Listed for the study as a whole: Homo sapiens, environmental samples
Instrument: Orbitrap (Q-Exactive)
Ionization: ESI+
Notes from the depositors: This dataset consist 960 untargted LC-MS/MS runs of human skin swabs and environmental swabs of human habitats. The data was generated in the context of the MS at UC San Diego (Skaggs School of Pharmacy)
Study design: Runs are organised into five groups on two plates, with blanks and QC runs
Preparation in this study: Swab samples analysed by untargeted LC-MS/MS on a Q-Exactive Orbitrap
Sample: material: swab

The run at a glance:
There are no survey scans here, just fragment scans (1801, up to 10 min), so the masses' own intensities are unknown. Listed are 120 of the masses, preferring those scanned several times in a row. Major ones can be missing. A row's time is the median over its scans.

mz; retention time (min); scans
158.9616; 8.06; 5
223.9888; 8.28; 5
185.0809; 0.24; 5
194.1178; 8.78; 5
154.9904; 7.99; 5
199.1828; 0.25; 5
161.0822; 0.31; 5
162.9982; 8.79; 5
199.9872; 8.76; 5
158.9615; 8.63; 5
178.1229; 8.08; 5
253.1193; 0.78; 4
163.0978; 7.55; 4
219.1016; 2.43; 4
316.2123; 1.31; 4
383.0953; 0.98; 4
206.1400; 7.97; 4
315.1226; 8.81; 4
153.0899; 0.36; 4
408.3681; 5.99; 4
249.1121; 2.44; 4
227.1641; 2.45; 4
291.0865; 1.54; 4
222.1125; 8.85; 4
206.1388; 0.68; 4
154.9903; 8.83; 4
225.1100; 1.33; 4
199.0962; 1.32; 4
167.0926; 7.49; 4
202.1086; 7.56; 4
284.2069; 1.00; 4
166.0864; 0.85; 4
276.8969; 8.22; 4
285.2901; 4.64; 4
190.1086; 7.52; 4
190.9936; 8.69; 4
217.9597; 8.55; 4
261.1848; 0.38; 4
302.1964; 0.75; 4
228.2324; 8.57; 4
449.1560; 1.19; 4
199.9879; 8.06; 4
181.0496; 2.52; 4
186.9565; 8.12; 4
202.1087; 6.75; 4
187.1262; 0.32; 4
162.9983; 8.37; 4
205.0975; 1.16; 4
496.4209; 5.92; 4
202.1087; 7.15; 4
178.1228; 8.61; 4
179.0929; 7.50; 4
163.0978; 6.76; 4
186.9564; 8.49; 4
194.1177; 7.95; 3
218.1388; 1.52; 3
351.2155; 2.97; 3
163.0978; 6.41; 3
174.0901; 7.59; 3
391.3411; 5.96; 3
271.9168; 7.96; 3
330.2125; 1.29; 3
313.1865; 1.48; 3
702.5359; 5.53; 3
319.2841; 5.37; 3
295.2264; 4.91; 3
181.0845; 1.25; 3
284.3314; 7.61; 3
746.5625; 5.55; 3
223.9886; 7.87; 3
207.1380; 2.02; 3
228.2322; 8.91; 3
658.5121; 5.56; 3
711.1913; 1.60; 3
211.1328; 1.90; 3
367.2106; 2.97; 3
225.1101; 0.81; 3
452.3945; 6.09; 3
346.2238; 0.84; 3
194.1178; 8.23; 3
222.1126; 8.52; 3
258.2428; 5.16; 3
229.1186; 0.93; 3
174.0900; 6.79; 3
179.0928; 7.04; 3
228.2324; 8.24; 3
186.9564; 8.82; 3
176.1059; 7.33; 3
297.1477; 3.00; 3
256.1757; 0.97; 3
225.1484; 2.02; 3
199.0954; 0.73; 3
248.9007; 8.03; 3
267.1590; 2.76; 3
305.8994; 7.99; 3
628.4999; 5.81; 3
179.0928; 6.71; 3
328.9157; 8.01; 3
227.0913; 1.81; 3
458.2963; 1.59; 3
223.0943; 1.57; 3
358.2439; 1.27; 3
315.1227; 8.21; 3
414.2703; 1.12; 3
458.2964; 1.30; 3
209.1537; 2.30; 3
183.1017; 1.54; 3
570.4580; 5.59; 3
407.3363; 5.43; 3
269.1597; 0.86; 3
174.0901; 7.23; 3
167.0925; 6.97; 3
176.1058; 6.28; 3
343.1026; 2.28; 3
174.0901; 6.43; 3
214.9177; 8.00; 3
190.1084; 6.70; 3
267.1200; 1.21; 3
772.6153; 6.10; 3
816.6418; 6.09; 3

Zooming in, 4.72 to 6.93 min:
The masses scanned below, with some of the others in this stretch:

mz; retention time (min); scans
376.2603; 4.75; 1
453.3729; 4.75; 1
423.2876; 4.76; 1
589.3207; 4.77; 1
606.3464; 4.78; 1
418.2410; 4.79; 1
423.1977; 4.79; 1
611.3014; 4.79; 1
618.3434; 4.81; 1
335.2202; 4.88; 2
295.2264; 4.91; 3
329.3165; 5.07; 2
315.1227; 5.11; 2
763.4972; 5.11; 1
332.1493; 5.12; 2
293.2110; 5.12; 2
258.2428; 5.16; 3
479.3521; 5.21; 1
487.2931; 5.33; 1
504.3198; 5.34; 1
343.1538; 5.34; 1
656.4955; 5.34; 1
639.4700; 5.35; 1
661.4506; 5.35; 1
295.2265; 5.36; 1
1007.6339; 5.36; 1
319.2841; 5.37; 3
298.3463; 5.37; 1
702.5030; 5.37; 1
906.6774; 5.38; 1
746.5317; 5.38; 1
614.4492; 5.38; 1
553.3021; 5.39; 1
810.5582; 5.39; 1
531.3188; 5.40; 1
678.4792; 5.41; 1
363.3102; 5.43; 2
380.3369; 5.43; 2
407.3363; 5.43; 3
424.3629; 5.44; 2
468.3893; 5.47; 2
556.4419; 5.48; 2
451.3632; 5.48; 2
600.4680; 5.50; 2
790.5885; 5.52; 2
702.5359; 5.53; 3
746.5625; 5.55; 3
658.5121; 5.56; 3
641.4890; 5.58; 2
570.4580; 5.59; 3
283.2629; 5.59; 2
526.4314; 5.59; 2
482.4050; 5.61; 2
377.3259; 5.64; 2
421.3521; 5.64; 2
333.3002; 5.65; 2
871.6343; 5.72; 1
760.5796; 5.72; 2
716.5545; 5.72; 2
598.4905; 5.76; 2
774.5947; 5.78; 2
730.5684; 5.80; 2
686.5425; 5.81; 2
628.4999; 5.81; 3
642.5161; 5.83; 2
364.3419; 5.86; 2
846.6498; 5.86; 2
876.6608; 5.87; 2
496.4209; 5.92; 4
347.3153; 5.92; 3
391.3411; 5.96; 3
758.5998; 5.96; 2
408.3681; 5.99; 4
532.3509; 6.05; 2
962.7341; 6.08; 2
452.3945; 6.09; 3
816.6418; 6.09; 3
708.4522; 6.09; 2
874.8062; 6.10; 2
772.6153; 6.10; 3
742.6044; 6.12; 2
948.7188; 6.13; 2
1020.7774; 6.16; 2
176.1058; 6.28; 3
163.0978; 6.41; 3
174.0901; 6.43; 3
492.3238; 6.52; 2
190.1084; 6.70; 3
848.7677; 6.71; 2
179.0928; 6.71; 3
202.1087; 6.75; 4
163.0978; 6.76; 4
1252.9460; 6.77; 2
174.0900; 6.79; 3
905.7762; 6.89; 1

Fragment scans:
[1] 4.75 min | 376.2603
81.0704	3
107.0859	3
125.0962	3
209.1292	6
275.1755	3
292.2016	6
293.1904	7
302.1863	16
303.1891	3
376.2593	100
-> Likely formula C21H33N3O3 ([M+H]+, ion C21H34N3O3+). This scan alone may not settle the call.
Peaks: 81.0704 = C6H9+ | 107.0859 = C8H11+ | 125.0962 = C8H13O+ | 209.1292 = C11H17N2O2+ | 275.1755 = C16H23N2O2+ | 292.2016 = C16H26N3O2+ (loss of C5H8O) | 302.1863 = C17H24N3O2+ (loss of C4H10O) | 376.2593 = C21H34N3O3+ (precursor)
Possible structures for C21H33N3O3 [M+H]+ (probability): CC(C)(C)C(=O)Nc1cc(NC(=O)C(C)(C)C)cc(NC(=O)C(C)(C)C)c1 (0.31) | something else (0.69)

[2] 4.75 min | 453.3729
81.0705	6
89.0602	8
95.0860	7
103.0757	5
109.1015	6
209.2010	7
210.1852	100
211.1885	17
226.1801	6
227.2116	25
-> Small ions: 109.1015 C8H13+, 103.0757 C5H11O2+, 95.0860 C7H11+, 89.0602 C4H9O2+, 81.0705 C6H9+.

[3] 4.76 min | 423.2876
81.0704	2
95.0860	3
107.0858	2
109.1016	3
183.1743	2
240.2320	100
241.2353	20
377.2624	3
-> Tentatively CCCCCCCCCCCC(=O)NCCC[N+](C)(C)CC(O)CS(=O)(=O)[O-] or a related isomer (C20H42N2O5S, [M+H]+). This scan alone may not settle the call.
Peaks: 240.2320 = C15H30NO+

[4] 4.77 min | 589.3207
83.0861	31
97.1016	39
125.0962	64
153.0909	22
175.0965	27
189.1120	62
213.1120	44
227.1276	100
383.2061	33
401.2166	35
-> Tentative composition C29H49O12+.
Peaks: 83.0861 = C6H11+ | 97.1016 = C7H13+ | 125.0962 = C8H13O+ | 153.0909 = C9H13O2+ | 175.0965 = C8H15O4+ | 189.1120 = C9H17O4+ | 213.1120 = C11H17O4+ | 227.1276 = C12H19O4+ | 383.2061 = C20H31O7+ | 401.2166 = C20H33O8+

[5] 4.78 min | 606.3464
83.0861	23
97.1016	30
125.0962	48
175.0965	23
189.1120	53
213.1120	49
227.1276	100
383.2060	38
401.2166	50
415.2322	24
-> Tentative composition C29H52NO12+.
Peaks: 83.0861 = C6H11+ | 97.1016 = C7H13+ | 125.0962 = C8H13O+ | 175.0965 = C8H15O4+ | 189.1120 = C9H17O4+ | 213.1120 = C11H17O4+ | 227.1276 = C12H19O4+ | 383.2060 = C20H31O7+ | 401.2166 = C20H33O8+ | 415.2322 = C21H35O8+

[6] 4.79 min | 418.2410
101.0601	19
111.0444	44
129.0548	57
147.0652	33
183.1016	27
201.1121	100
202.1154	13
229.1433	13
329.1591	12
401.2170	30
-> Small ions: 129.0548 C6H9O3+, 111.0444 C6H7O2+, 101.0601 C5H9O2+.

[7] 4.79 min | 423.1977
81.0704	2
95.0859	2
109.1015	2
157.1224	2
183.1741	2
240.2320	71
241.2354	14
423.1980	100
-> Tentative composition C20H32NaO8+. Another ion of the same compound would help confirm this.

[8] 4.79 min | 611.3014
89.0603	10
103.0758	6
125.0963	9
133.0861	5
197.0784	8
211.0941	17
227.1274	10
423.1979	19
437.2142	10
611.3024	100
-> Tentative composition C29H48NaO12+.
Peaks: 89.0603 = C4H9O2+ | 103.0758 = C5H11O2+ | 125.0963 = C8H13O+ | 197.0784 = C8H14NaO4+ | 211.0941 = C9H16NaO4+ | 227.1274 = C12H19O4+ | 423.1979 = C20H32NaO8+ | 437.2142 = C21H34NaO8+ | 611.3024 = C29H48NaO12+ (precursor)

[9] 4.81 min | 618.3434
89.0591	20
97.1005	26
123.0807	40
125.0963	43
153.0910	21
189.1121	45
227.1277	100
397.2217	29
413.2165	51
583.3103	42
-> Small ions: 125.0963 C8H13O+, 123.0807 C8H11O+.

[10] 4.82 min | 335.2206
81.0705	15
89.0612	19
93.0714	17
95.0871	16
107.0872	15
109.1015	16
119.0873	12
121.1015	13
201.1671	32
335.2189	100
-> Small ions: 121.1015 C9H13+, 109.1015 C8H13+, 81.0705 C6H9+.

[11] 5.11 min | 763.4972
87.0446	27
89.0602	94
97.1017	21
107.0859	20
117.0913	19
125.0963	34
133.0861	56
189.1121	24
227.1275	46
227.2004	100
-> Small ions: 125.0963 C8H13O+, 117.0913 C6H13O2+, 107.0859 C8H11+, 97.1017 C7H13+, 89.0602 C4H9O2+, 87.0446 C4H7O2+.

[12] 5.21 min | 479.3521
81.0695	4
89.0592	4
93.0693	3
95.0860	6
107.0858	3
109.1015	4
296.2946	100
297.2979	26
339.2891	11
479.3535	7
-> Tentative composition C24H51N2O5S+.
Peaks: 81.0695 = C6H9+ | 95.0860 = C7H11+ | 296.2946 = C19H38NO+ | 339.2891 = C21H39O3+ | 479.3535 = C24H51N2O5S+ (precursor)
Possible structures for C24H50N2O5S [M+H]+ (probability): CCCCCCCCCCCCCCCC(=O)NCCC[N+](C)(C)CC(O)CS(=O)(=O)[O-] (0.44) | something else (0.56)

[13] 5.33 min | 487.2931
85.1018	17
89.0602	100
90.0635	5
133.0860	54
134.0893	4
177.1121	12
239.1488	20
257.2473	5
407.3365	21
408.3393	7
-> Tentatively C12-alkyl-5-ethoxy-sulfate, CCCCCCCCCCCCOCCOCCOCCOCCOCCOS(=O)(=O)O or a related isomer (C22H46O9S, [M+H]+).
Peaks: 85.1018 = C6H13+ | 89.0602 = C4H9O2+ | 177.1121 = C8H17O4+ | 239.1488 = C10H23O6+ | 257.2473 = C16H33O2+ | 407.3365 = C22H47O6+ (loss of SO3)

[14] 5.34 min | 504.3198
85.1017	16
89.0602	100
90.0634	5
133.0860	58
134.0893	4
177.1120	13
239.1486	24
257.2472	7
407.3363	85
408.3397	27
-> Comes out with scan 13, and the two masses fit one molecule, C22H46O9S, as [M+H]+ there and [M+NH4]+ here. Likely C12-alkyl-5-ethoxy-sulfate, CCCCCCCCCCCCOCCOCCOCCOCCOCCOS(=O)(=O)O or a close isomer (C22H46O9S, [M+NH4]+). Likely class: Organic sulfuric acids and derivatives.
Peaks: 85.1017 = C6H13+ | 89.0602 = C4H9O2+ | 177.1120 = C8H17O4+ | 239.1486 = C10H23O6+ | 257.2472 = C16H33O2+ | 407.3363 = C22H47O6+ (loss of H3NO3S)

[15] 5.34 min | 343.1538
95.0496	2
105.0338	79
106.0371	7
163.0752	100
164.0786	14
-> Tentatively Di(propylene glycol) dibenzoate, CC(COCC(C)OC(=O)c1ccccc1)OC(=O)c1ccccc1 (C20H22O5, [M+H]+).
Peaks: 105.0338 = C7H5O+ | 163.0752 = C10H11O2+
Possible structures for C20H22O5 [M+H]+ (probability): Di(propylene glycol) dibenzoate, CC(COCC(C)OC(=O)c1ccccc1)OC(=O)c1ccccc1 (0.61) | 2-(2-benzoyloxypropoxy)propyl benzoate, CC(COC(=O)c1ccccc1)OCC(C)OC(=O)c1ccccc1 (0.11) | 3-(3-benzoyloxypropoxy)propyl benzoate, O=C(OCCCOCCCOC(=O)c1ccccc1)c1ccccc1 (0.10) | 2-(1-benzoyloxypropan-2-yloxy)propyl benzoate, CC(COC(=O)c1ccccc1)OC(C)COC(=O)c1ccccc1 (0.09) | something else (0.09)

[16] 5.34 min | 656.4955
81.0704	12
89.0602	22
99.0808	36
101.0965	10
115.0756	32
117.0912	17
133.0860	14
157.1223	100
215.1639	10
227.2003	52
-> Likely formula C33H66O11 ([M+NH4]+, ion C33H70NO11+).
Peaks: 81.0704 = C6H9+ | 89.0602 = C4H9O2+ | 99.0808 = C6H11O+ | 101.0965 = C6H13O+ | 115.0756 = C6H11O2+ | 117.0912 = C6H13O2+ | 157.1223 = C9H17O2+ | 215.1639 = C12H23O3+ | 227.2003 = C14H27O2+
Possible structures for C33H66O11 [M+NH4]+ (probability): C=CCOCC(C)OCC(C)OCC(C)OCC(C)OCC(C)OCC(C)OCC(C)OCC(C)OCC(C)OCC(C)O (in silico) (0.15) | C=CCOC(C)COC(C)COC(C)COC(C)COC(C)COC(C)COC(C)COC(C)COC(C)COC(C)CO (in silico) (0.05) | something else (0.80)

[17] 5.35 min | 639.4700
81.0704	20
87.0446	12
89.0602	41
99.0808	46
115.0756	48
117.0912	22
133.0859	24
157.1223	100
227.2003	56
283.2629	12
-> Elutes with scan 16, and the two masses fit one molecule, C33H66O11, as [M+NH4]+ there and [M+H]+ here. Going by this scan only: Small ions: 157.1223 C9H17O2+, 117.0912 C6H13O2+, 115.0756 C6H11O2+, 99.0808 C6H11O+, 89.0602 C4H9O2+, 87.0446 C4H7O2+, 81.0704 C6H9+. Ranked ion formulas (unconfirmed): C33H67O11+, score 0.21; C32H68N2O8P+, score 0.11.

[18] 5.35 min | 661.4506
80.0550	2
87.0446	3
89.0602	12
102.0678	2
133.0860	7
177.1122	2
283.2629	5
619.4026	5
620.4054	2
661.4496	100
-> Elutes with scan 16, and together they fit one molecule, C33H66O11, as [M+NH4]+ there and [M+Na]+ here. The ion is then C33H66NaO11+.
Peaks: 87.0446 = C4H7O2+ | 89.0602 = C4H9O2+ | 177.1122 = C8H17O4+ | 283.2629 = C18H35O2+ | 619.4026 = C30H60NaO11+ (loss of C3H6) | 661.4496 = C33H66NaO11+ (precursor)
Possible structures for C33H66O11 [M+Na]+ (probability): CCCCCCCCCCCC(=O)OCCOCCOCCOCCOCCOCCOCCOCCOCCOC(C)C (0.39) | something else (0.61)

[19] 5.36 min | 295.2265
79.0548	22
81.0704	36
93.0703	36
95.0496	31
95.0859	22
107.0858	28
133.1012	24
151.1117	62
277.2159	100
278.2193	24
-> A weak lead: FA 18:3;O, C18H30O3, [M+H]+.
Peaks: 79.0548 = C6H7+ | 81.0704 = C6H9+ | 93.0703 = C7H9+ | 95.0496 = C6H7O+ | 95.0859 = C7H11+ | 107.0858 = C8H11+ | 151.1117 = C10H15O+ | 277.2159 = C18H29O2+ (loss of H2O)

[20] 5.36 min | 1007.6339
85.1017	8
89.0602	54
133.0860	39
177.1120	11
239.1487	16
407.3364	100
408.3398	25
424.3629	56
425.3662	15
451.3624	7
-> Small ions: 89.0602 C4H9O2+, 85.1017 C6H13+.

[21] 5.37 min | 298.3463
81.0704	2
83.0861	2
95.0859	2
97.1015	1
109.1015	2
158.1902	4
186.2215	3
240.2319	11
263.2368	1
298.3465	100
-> Tentative composition C20H44N+.

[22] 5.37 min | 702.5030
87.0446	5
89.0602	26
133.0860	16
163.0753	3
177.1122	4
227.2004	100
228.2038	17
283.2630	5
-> Likely CCCCCCCCCCCC(=O)OCCOCCOCCOCCOCCOCCOCCOCCOCCOCCOCCO or a close isomer (C34H68O13, [M+NH4]+). Likely class: Fatty Acyls.
Peaks: 87.0446 = C4H7O2+ | 89.0602 = C4H9O2+ | 177.1122 = C8H17O4+ | 227.2004 = C14H27O2+ | 283.2630 = C18H35O2+

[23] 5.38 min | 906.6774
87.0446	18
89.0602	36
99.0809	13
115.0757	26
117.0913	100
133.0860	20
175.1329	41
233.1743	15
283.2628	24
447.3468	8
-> Small ions: 117.0913 C6H13O2+, 115.0757 C6H11O2+, 99.0809 C6H11O+, 89.0602 C4H9O2+, 87.0446 C4H7O2+.

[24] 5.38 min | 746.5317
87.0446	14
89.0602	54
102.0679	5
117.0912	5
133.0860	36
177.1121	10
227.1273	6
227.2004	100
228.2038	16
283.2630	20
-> Ranked ion formulas (unconfirmed): C40H77NO9P+, score 0.52. Top candidate: [M+H]+ of C40H76NO9P. Under C40H77NO9P+: assigned product ions: 283.2630 C18H35O2+, 227.2004 C14H27O2+, 227.1273 C12H19O4+, 117.0912 C6H13O2+, 87.0446 C4H7O2+.

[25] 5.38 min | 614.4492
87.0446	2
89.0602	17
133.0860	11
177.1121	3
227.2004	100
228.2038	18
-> Tentatively CCCCCCCCCCCC(=O)OCCOCCOCCOCCOCCOCCOCCOCCOCCO or a related isomer (C30H60O11, [M+NH4]+). Likely class: Fatty Acyls.
Peaks: 89.0602 = C4H9O2+ | 227.2004 = C14H27O2+

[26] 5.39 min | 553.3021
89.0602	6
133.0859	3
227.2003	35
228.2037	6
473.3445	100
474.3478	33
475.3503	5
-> Tentatively CCCCCCCCCCCCOCCOCCOCCOCCOCCOCCOS(=O)(=O)O or a related isomer (C24H50O10S, [M+Na]+). Likely class: Organic sulfuric acids and derivatives.
Peaks: 89.0602 = C4H9O2+ | 227.2003 = C14H27O2+ | 473.3445 = C24H50NaO7+ (loss of SO3)

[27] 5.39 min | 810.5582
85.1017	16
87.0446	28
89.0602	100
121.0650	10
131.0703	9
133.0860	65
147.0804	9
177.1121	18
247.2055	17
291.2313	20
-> Tentatively CCCCCCCCCc1ccc(OCCOCCOCCOCCOCCOCCOCCOCCOCCOCCOCCOCCOCCO)cc1 or a related isomer (C41H76O14, [M+NH4]+). Likely class: Phenol ethers.
Peaks: 85.1017 = C6H13+ | 87.0446 = C4H7O2+ | 89.0602 = C4H9O2+ | 121.0650 = C8H9O+ | 131.0703 = C6H11O3+ | 147.0804 = C10H11O+ | 177.1121 = C8H17O4+ | 247.2055 = C17H27O+ | 291.2313 = C19H31O2+
Possible structures for C41H76O14 [M+NH4]+ (probability): CCCCCCCCCc1ccc(OCCOCCOCCOCCOCCOCCOCCOCCOCCOCCOCCOCCOCCO)cc1 (0.23) | CCCCCCC(C)(C)c1ccc(OCCOCCOCCOCCOCCOCCOCCOCCOCCOCCOCCOCCOCCO)cc1 (0.05) | CCC(C)CCC(CC)c1ccc(OCCOCCOCCOCCOCCOCCOCCOCCOCCOCCOCCOCCOCCO)cc1 (0.05) | CCCCCC(C)(CC)c1ccc(OCCOCCOCCOCCOCCOCCOCCOCCOCCOCCOCCOCCOCCO)cc1 (0.03) | something else (0.64)

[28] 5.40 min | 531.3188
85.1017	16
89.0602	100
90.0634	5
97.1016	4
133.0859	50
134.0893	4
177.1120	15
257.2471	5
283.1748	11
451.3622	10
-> Appears at about the same time as scan 26, and the two masses fit one molecule, C24H50O10S, as [M+Na]+ there and [M+H]+ here. Tentatively CCCCCCCCCCCCOCCOCCOCCOCCOCCOCCOS(=O)(=O)O or a related isomer (C24H50O10S, [M+H]+).
Peaks: 85.1017 = C6H13+ | 89.0602 = C4H9O2+ | 97.1016 = C7H13+ | 177.1120 = C8H17O4+ | 257.2471 = C16H33O2+ | 283.1748 = C12H27O7+ | 451.3622 = C24H51O7+ (loss of SO3)

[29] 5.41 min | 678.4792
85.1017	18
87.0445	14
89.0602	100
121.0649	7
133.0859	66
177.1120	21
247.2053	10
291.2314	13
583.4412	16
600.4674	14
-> Tentatively CCCCCCCCCc1ccc(OCCOCCOCCOCCOCCOCCOCCOCCOCCOCCO)cc1 or a related isomer (C35H64O11, [M+NH4]+).
Peaks: 85.1017 = C6H13+ | 87.0445 = C4H7O2+ | 89.0602 = C4H9O2+ | 121.0649 = C8H9O+ | 177.1120 = C8H17O4+ | 247.2053 = C17H27O+ | 291.2314 = C19H31O2+ | 583.4412 = C30H63O10+ (loss of C5H5NO)
Possible structures for C35H64O11 [M+NH4]+ (probability): CCCCCCCCCc1ccc(OCCOCCOCCOCCOCCOCCOCCOCCOCCOCCO)cc1 (0.17) | CCCCCCC(C)(C)c1ccc(OCCOCCOCCOCCOCCOCCOCCOCCOCCOCCO)cc1 (0.14) | CC(C)CC(C)CC(C)c1ccc(OCCOCCOCCOCCOCCOCCOCCOCCOCCOCCO)cc1 (0.06) | something else (0.63)

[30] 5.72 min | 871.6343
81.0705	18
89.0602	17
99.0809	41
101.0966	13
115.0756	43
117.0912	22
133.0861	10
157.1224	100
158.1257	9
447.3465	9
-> Small ions: 157.1224 C9H17O2+, 117.0912 C6H13O2+, 115.0756 C6H11O2+, 101.0966 C6H13O+, 99.0809 C6H11O+, 89.0602 C4H9O2+, 81.0705 C6H9+.

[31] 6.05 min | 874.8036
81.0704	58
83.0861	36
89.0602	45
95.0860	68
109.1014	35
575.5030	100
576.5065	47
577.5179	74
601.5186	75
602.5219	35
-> Small ions: 109.1014 C8H13+, 95.0860 C7H11+, 89.0602 C4H9O2+, 83.0861 C6H11+, 81.0704 C6H9+.

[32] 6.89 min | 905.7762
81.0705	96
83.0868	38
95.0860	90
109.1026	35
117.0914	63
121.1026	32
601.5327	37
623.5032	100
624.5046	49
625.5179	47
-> Small ions: 117.0914 C6H13O2+, 95.0860 C7H11+, 81.0705 C6H9+.

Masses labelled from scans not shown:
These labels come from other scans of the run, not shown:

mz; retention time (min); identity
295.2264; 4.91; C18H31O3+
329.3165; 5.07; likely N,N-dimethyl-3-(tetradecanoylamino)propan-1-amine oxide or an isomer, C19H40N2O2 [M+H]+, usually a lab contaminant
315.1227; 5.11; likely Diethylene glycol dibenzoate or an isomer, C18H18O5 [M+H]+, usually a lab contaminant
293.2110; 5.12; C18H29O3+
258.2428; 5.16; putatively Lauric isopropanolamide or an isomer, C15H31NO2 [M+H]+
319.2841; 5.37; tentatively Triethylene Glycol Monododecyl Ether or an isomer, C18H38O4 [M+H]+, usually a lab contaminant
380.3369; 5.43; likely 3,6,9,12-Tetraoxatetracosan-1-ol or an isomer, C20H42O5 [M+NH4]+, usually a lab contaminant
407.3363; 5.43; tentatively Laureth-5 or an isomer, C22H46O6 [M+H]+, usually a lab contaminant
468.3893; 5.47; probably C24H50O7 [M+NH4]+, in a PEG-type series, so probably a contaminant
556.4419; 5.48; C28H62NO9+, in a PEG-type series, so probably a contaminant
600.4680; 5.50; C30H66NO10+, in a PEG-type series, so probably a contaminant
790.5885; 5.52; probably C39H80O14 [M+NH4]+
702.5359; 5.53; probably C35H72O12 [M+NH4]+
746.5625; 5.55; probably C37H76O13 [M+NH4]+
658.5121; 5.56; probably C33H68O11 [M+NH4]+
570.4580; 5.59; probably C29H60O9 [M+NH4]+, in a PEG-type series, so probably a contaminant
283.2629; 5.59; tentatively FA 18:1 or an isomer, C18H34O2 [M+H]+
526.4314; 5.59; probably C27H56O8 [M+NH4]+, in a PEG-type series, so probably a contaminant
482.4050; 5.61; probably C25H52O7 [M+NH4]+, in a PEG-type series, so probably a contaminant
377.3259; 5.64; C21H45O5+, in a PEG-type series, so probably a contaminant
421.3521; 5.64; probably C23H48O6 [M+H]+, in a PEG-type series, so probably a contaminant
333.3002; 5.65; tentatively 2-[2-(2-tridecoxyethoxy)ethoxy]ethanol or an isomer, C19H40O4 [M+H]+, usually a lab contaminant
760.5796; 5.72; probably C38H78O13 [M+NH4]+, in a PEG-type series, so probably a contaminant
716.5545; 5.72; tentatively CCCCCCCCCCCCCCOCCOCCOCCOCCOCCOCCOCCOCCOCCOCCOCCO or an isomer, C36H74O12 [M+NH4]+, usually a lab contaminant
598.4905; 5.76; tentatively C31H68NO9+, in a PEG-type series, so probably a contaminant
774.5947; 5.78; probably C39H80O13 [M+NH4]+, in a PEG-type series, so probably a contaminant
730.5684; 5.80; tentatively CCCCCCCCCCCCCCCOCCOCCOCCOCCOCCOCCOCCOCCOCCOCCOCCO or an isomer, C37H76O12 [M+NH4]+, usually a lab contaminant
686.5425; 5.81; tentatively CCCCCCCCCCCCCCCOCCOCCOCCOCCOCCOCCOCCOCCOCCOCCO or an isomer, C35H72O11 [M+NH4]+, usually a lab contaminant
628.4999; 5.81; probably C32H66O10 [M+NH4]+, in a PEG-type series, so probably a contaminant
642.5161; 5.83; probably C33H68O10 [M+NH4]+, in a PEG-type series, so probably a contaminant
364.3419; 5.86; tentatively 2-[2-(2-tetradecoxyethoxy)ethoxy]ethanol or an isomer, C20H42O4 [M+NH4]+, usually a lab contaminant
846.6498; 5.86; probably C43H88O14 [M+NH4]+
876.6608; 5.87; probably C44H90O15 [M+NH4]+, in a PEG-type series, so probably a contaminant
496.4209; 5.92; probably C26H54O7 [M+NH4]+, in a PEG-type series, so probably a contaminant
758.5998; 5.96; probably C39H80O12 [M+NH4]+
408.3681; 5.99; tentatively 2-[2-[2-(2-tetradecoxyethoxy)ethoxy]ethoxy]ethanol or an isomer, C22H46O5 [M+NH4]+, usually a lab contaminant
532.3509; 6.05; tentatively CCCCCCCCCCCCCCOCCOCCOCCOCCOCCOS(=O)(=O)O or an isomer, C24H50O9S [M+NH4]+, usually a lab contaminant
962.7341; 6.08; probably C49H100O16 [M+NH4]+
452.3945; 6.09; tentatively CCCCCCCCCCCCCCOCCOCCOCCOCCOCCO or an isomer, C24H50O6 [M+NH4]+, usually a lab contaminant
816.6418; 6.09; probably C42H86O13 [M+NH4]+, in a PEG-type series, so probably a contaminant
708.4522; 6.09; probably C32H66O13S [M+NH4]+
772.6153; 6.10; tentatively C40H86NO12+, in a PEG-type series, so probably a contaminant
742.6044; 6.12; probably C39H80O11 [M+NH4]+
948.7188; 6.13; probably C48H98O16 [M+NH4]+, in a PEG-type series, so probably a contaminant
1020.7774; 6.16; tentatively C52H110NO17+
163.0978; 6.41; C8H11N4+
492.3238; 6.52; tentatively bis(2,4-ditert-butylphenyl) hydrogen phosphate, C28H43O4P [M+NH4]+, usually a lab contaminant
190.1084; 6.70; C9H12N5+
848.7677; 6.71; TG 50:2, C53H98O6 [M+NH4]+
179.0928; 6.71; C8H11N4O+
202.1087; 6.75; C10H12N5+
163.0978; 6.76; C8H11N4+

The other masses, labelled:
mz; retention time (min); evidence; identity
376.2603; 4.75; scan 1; probably C21H33N3O3 [M+H]+
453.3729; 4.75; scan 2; unassigned
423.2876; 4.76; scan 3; tentatively CCCCCCCCCCCC(=O)NCCC[N+](C)(C)CC(O)CS(=O)(=O)[O-] or an isomer, C20H42N2O5S [M+H]+, usually a lab contaminant
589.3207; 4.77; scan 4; tentatively C29H49O12+
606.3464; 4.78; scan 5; tentatively C29H52NO12+
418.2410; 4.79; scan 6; unassigned
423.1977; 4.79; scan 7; tentatively C20H32NaO8+
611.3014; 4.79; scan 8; tentatively C29H48NaO12+
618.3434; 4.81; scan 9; unassigned
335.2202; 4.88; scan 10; unassigned
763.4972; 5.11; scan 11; unassigned
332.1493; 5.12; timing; probably [M+NH4]+ of the molecule that gives 315.1227 (likely Diethylene glycol dibenzoate or an isomer), usually a lab contaminant
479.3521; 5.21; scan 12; tentatively C24H51N2O5S+
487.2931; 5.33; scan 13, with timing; probably [M+H]+ of the molecule that gives 504.3198 (likely C12-alkyl-5-ethoxy-sulfate or an isomer), usually a lab contaminant
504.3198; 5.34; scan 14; likely C12-alkyl-5-ethoxy-sulfate or an isomer, C22H46O9S [M+NH4]+, usually a lab contaminant
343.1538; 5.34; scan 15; tentatively Di(propylene glycol) dibenzoate, C20H22O5 [M+H]+, usually a lab contaminant
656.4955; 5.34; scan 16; probably C33H66O11 [M+NH4]+
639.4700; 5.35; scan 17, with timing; probably [M+H]+ of the molecule that gives 656.4955 (C33H66O11)
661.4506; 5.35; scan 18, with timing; probably C33H66O11 [M+Na]+, though it may just be [M+H]+ of the molecule that gives 678.4792 (C35H64O11), usually a lab contaminant
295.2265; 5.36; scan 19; tentatively FA 18:3;O, C18H30O3 [M+H]+
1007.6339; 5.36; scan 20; unassigned
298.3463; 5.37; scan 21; tentatively C20H44N+
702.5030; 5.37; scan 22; likely CCCCCCCCCCCC(=O)OCCOCCOCCOCCOCCOCCOCCOCCOCCOCCOCCO or an isomer, C34H68O13 [M+NH4]+, usually a lab contaminant
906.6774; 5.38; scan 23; unassigned
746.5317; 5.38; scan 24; unassigned
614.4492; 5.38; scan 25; tentatively CCCCCCCCCCCC(=O)OCCOCCOCCOCCOCCOCCOCCOCCOCCO or an isomer, C30H60O11 [M+NH4]+, usually a lab contaminant
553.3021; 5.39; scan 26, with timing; probably [M+Na]+ of the molecule that gives 531.3188 (tentatively CCCCCCCCCCCCOCCOCCOCCOCCOCCOCCOS(=O)(=O)O or an isomer), usually a lab contaminant
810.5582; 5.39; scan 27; tentatively CCCCCCCCCc1ccc(OCCOCCOCCOCCOCCOCCOCCOCCOCCOCCOCCOCCOCCO)cc1 or an isomer, C41H76O14 [M+NH4]+, usually a lab contaminant
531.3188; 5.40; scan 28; tentatively CCCCCCCCCCCCOCCOCCOCCOCCOCCOCCOS(=O)(=O)O or an isomer, C24H50O10S [M+H]+, usually a lab contaminant
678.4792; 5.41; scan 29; tentatively CCCCCCCCCc1ccc(OCCOCCOCCOCCOCCOCCOCCOCCOCCOCCO)cc1 or an isomer, C35H64O11 [M+NH4]+, usually a lab contaminant
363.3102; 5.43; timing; probably [M+H]+ of the molecule that gives 380.3369 (likely 3,6,9,12-Tetraoxatetracosan-1-ol or an isomer), usually a lab contaminant
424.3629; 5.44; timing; probably [M+NH4]+ of the molecule that gives 407.3363 (tentatively Laureth-5 or an isomer), usually a lab contaminant
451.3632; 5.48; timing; probably [M+H]+ of the molecule that gives 468.3893 (C24H50O7), in a PEG-type series, so probably a contaminant
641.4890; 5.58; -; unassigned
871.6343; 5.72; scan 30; unassigned
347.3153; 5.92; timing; probably [M+H]+ of the molecule that gives 364.3419 (tentatively 2-[2-(2-tetradecoxyethoxy)ethoxy]ethanol or an isomer), usually a lab contaminant
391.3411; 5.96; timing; probably [M+H]+ of the molecule that gives 408.3681 (C22H46O5), usually a lab contaminant
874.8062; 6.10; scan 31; unassigned
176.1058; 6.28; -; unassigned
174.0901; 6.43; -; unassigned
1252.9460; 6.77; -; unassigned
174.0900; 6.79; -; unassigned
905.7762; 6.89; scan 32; unassigned

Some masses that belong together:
- At 5.11 min, 2 masses probably come from one molecule, likely Diethylene glycol dibenzoate or an isomer (C18H18O5), usually a lab contaminant: 315.1227 [M+H]+ and 332.1493 [M+NH4]+.
- At 5.34 min, 2 masses probably come from one molecule, likely C12-alkyl-5-ethoxy-sulfate or an isomer (C22H46O9S), usually a lab contaminant: 504.3198 [M+NH4]+ and 487.2931 [M+H]+.
- At 5.34 min, 2 masses probably come from one molecule, C33H66O11: 656.4955 [M+NH4]+ and 639.4700 [M+H]+.
- At 5.40 min, 2 masses probably come from one molecule, tentatively CCCCCCCCCCCCOCCOCCOCCOCCOCCOCCOS(=O)(=O)O or an isomer (C24H50O10S), usually a lab contaminant: 531.3188 [M+H]+ and 553.3021 [M+Na]+.
- At 5.43 min, 2 masses probably come from one molecule, likely 3,6,9,12-Tetraoxatetracosan-1-ol or an isomer (C20H42O5), usually a lab contaminant: 380.3369 [M+NH4]+ and 363.3102 [M+H]+.
- At 5.43 min, 2 masses probably come from one molecule, tentatively Laureth-5 or an isomer (C22H46O6), usually a lab contaminant: 407.3363 [M+H]+ and 424.3629 [M+NH4]+.
- At 5.47 min, 2 masses probably come from one molecule, C24H50O7, in a PEG-type series, so probably a contaminant: 468.3893 [M+NH4]+ and 451.3632 [M+H]+.
- At 5.86 min, 2 masses probably come from one molecule, tentatively 2-[2-(2-tetradecoxyethoxy)ethoxy]ethanol or an isomer (C20H42O4), usually a lab contaminant: 364.3419 [M+NH4]+ and 347.3153 [M+H]+.
- At 5.99 min, 2 masses probably come from one molecule, tentatively 2-[2-[2-(2-tetradecoxyethoxy)ethoxy]ethoxy]ethanol or an isomer (C22H46O5), usually a lab contaminant: 408.3681 [M+NH4]+ and 391.3411 [M+H]+.